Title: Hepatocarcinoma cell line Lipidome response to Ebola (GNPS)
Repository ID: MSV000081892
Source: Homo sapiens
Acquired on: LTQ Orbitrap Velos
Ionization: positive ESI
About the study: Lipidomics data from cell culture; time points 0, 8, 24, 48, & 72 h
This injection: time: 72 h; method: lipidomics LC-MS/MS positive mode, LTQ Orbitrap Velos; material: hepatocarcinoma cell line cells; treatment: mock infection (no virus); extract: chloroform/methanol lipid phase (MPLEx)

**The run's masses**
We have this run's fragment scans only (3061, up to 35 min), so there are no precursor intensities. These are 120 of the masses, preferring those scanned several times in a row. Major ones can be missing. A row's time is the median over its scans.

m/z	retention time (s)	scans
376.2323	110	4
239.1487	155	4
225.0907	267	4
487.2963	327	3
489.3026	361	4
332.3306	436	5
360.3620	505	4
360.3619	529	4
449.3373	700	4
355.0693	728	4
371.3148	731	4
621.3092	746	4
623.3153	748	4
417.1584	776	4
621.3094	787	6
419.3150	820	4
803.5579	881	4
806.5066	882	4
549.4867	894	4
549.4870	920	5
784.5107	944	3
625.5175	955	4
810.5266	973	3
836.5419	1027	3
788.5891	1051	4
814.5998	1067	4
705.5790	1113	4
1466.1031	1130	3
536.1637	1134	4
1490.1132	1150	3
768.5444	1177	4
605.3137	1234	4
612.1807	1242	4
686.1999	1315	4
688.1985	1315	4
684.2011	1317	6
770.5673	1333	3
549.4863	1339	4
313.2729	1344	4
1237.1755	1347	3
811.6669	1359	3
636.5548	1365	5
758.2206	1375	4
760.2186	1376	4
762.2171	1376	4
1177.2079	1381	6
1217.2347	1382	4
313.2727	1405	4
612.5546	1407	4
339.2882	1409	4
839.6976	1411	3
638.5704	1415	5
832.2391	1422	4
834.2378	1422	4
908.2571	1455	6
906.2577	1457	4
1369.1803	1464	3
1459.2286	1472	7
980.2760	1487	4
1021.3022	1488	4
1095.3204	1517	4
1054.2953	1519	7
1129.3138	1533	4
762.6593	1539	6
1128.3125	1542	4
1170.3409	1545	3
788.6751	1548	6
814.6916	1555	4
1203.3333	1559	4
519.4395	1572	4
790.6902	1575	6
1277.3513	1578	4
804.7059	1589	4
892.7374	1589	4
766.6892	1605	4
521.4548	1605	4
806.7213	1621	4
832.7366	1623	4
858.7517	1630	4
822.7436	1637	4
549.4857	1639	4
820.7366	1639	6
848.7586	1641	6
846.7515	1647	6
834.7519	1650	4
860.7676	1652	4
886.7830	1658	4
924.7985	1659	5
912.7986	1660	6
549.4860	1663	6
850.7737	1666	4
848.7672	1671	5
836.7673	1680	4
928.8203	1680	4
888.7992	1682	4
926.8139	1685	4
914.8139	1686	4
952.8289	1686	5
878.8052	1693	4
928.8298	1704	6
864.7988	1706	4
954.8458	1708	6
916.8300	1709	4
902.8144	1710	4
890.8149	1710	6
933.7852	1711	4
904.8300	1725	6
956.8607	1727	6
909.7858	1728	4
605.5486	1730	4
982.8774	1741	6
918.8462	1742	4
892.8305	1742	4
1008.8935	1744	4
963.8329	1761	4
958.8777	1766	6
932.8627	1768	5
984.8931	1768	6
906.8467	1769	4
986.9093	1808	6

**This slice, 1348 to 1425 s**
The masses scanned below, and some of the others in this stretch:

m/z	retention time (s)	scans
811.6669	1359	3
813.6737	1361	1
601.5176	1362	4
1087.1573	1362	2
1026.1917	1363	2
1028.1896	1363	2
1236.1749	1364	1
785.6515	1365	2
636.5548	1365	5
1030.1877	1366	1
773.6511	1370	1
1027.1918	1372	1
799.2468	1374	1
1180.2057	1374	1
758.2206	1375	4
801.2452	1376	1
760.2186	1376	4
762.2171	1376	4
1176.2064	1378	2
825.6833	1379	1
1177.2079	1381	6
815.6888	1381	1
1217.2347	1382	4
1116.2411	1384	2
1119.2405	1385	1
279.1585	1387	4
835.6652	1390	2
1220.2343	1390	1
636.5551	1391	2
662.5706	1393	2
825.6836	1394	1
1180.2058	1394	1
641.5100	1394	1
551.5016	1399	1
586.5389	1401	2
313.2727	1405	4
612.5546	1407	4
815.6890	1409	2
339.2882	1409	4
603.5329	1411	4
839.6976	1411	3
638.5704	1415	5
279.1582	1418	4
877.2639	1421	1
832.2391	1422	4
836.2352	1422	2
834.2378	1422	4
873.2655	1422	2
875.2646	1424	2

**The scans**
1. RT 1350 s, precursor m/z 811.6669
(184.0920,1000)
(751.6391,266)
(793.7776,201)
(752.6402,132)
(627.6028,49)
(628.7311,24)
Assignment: Ion formula probably C47H92N2O6P+. This scan alone may not settle the call. Some main peaks are unassigned, so the spectrum may be mixed.

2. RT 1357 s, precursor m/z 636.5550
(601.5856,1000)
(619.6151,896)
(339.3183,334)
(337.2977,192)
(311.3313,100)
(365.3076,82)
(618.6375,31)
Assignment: Likely inorganic or metal-containing ion.

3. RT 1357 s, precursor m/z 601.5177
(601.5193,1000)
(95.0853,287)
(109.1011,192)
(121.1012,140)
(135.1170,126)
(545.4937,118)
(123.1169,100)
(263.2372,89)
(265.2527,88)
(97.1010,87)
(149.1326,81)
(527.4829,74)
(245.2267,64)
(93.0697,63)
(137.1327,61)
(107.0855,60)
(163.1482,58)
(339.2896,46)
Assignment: Ion formula probably C39H69O4+.
Peak assignments:
- 93.0697 = C7H9+
- 95.0853 = C7H11+
- 97.1010 = C7H13+
- 107.0855 = C8H11+
- 109.1011 = C8H13+
- 121.1012 = C9H13+
- 123.1169 = C9H15+
- 135.1170 = C10H15+
- 137.1327 = C10H17+
- 149.1326 = C11H17+
- 163.1482 = C12H19+
- 245.2267 = C18H29+
- 263.2372 = C18H31O+
- 265.2527 = C18H33O+
- 339.2896 = C21H39O3+
- 527.4829 = C36H63O2+ (loss of C3H6O2)
- 545.4937 = C36H65O3+ (loss of C3H4O)
- 601.5193 = C39H69O4+ precursor

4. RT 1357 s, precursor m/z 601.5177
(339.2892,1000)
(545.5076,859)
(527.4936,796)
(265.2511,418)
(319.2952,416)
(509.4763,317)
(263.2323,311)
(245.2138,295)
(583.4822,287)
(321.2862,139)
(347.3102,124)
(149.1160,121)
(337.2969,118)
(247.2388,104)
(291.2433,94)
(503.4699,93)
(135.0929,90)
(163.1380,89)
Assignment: Ion formula probably C39H69O4+. Some main peaks are unassigned, so the spectrum may be mixed.

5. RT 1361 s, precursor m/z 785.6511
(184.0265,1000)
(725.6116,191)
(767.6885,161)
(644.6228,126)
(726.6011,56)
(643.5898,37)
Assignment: Ion formula probably C45H90N2O6P+.

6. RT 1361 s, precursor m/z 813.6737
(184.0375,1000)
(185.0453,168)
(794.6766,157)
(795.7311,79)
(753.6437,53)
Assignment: Tentatively the lipid SM 42:3;O2 (C47H91N2O6P, [M+H]+). What was isolated is the M+2 isotope of that ion.

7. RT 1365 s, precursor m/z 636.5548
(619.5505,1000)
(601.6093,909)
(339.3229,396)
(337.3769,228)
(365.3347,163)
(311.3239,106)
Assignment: Ion formula probably C39H74NO5+. Some main peaks are unassigned, so the spectrum may be mixed.

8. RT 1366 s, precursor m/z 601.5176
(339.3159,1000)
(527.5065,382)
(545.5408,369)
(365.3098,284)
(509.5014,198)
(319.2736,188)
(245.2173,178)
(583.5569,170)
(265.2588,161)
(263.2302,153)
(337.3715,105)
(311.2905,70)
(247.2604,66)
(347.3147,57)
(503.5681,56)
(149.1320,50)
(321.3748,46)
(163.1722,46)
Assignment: Ion formula probably C39H69O4+. Some main peaks are unassigned, so the spectrum may be mixed.

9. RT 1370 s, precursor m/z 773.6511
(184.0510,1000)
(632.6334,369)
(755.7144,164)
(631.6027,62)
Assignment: Probably SM 39:1;O2, C44H89N2O6P, as [M+H]+. This scan alone may not settle the call.
Peak assignments:
- 184.0510 = C12H8O2+•
- 632.6334 = C42H82NO2+ (loss of C2H8NO4P)

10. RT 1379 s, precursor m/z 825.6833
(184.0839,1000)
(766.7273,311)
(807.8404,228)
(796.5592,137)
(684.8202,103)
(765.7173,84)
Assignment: Tentatively the lipid SM 43:3;O2 (C48H93N2O6P, [M+H]+). This scan alone may not settle the call.
Peak assignments:
- 184.0839 = C8H12N2O3+•

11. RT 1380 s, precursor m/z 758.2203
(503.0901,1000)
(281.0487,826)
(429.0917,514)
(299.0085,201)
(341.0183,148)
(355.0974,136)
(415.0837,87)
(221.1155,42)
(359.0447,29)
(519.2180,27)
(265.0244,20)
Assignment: Likely siloxane background ion. This scan alone may not settle the call.

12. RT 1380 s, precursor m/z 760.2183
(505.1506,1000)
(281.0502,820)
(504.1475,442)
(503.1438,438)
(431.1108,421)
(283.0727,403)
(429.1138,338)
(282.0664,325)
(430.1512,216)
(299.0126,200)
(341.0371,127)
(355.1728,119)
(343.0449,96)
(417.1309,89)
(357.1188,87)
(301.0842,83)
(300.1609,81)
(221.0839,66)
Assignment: Likely siloxane background ion. This scan alone may not settle the call.

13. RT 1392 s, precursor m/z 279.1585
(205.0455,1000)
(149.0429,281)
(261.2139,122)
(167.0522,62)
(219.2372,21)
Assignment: Composition C16H23O4+; not identified further. This scan alone may not settle the call. Some main peaks are unassigned, so the spectrum may be mixed.

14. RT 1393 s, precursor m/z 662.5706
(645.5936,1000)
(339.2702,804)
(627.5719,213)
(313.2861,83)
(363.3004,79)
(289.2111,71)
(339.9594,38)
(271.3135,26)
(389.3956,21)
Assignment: Ion formula probably C41H76NO5+. This scan alone may not settle the call. Some main peaks are unassigned, so the spectrum may be mixed.

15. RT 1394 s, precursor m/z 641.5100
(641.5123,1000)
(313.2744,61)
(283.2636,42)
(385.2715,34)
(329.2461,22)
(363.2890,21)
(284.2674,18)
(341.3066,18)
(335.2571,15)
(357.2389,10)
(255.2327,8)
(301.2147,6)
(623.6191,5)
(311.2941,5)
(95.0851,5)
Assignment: C39H70NaO5+; most likely C39H70O5 as [M+Na]+. No structure assigned. Likely class: Glycerolipids.
Peak assignments:
- 95.0851 = C7H11+
- 255.2327 = C16H31O2+
- 283.2636 = C18H35O2+
- 301.2147 = C18H30NaO2+
- 311.2941 = C20H39O2+
- 313.2744 = C19H37O3+
- 335.2571 = C21H35O3+
- 357.2389 = C21H34NaO3+
- 363.2890 = C23H39O3+
- 385.2715 = C23H38NaO3+
- 641.5123 = C39H70NaO5+ precursor

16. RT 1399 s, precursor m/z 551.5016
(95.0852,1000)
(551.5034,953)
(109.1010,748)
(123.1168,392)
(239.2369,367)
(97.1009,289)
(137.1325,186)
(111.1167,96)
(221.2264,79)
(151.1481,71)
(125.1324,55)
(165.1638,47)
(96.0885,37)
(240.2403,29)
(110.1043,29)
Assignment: Composition C35H67O4+; not identified further. Likely class: Glycerolipids.
Peak assignments:
- 95.0852 = C7H11+
- 97.1009 = C7H13+
- 109.1010 = C8H13+
- 111.1167 = C8H15+
- 123.1168 = C9H15+
- 125.1324 = C9H17+
- 137.1325 = C10H17+
- 151.1481 = C11H19+
- 165.1638 = C12H21+
- 221.2264 = C16H29+
- 239.2369 = C16H31O+
- 551.5034 = C35H67O4+ precursor

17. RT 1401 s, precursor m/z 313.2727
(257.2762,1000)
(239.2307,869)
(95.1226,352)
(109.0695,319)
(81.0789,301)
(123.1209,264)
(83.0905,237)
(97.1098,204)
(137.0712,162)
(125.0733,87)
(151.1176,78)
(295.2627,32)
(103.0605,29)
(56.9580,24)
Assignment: Ion formula probably C19H37O3+. This scan alone may not settle the call. Some main peaks are unassigned, so the spectrum may be mixed.

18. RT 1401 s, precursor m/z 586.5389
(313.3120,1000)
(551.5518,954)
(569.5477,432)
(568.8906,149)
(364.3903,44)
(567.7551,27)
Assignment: Likely inorganic or metal-containing ion.

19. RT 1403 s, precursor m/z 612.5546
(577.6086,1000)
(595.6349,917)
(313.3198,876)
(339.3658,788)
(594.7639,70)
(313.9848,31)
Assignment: Ion formula probably C37H74NO5+. This scan alone may not settle the call. Some main peaks are unassigned, so the spectrum may be mixed.

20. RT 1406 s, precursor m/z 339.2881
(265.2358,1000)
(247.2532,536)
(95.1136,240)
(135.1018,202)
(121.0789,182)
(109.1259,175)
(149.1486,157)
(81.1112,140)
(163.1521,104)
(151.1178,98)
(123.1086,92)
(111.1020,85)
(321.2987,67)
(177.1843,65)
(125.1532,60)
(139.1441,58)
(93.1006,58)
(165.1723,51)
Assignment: Ion formula probably C21H39O3+. This scan alone may not settle the call. Some main peaks are unassigned, so the spectrum may be mixed.

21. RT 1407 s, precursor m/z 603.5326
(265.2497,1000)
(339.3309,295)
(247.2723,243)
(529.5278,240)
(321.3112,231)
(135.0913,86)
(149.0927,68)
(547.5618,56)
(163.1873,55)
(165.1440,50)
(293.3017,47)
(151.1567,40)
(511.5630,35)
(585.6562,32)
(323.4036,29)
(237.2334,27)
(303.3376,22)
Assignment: Composition C39H71O4+; not identified further. This scan alone may not settle the call. Some main peaks are unassigned, so the spectrum may be mixed.

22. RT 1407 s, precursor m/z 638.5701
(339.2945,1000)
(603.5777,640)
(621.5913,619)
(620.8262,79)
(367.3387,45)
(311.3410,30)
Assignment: Ion formula probably C39H76NO5+. Some main peaks are unassigned, so the spectrum may be mixed.

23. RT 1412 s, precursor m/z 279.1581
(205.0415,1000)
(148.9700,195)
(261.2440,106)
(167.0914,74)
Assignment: Composition C16H23O4+; not identified further. This scan alone may not settle the call. Some main peaks are unassigned, so the spectrum may be mixed.

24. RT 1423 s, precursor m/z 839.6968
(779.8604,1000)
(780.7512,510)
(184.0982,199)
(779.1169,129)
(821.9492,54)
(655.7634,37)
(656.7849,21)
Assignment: Ion formula probably C49H96N2O6P+. This scan alone may not settle the call. Some main peaks are unassigned, so the spectrum may be mixed.

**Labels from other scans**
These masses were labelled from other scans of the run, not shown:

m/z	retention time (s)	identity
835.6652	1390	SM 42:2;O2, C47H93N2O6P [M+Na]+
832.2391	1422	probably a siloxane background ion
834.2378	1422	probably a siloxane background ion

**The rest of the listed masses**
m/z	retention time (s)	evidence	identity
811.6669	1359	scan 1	tentatively C47H92N2O6P+ (the spectrum may be mixed)
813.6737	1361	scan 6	perhaps an isotope peak of C47H92N2O6P+
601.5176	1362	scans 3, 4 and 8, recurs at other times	tentatively C39H69O4+ (perhaps background, or a peak's tail)
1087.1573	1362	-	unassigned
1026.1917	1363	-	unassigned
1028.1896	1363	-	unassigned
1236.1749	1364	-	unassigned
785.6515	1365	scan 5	tentatively C45H90N2O6P+
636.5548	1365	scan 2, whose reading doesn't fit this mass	unassigned
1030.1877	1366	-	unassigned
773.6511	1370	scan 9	likely SM 39:1;O2, C44H89N2O6P [M+H]+
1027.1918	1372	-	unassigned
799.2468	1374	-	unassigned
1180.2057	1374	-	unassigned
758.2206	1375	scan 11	probably a siloxane background ion
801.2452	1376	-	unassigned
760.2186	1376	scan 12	probably a siloxane background ion
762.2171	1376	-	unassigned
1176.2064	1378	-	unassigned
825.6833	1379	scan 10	tentatively SM 43:3;O2, C48H93N2O6P [M+H]+
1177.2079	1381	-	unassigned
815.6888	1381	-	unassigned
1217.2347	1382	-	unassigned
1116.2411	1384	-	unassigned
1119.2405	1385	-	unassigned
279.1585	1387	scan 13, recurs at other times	probably C16H23O4+ (the spectrum may be mixed) (perhaps background, or a peak's tail)
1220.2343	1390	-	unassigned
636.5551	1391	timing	probably [M+NH4]+ of the molecule that gives 641.5100 (C39H70O5)
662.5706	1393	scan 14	tentatively C41H76NO5+ (the spectrum may be mixed)
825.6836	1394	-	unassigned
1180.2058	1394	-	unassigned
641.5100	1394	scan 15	probably C39H70O5 [M+Na]+
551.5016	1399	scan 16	C35H67O4+
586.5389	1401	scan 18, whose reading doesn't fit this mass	unassigned
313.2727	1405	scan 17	tentatively C19H37O3+ (the spectrum may be mixed)
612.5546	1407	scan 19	tentatively C37H74NO5+ (the spectrum may be mixed)
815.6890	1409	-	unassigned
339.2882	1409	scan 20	tentatively C21H39O3+ (the spectrum may be mixed)
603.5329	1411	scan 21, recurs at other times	probably C39H71O4+ (the spectrum may be mixed) (perhaps background, or a peak's tail)
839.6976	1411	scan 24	tentatively C49H96N2O6P+ (the spectrum may be mixed)
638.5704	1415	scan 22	tentatively C39H76NO5+ (the spectrum may be mixed)
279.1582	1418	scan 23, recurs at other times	probably C16H23O4+ (the spectrum may be mixed) (perhaps background, or a peak's tail)
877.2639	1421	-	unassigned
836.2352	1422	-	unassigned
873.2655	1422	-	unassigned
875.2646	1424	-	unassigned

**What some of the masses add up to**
- At 1394 s, 2 masses probably come from one molecule, C39H70O5: 641.5100 [M+Na]+ and 636.5551 [M+NH4]+.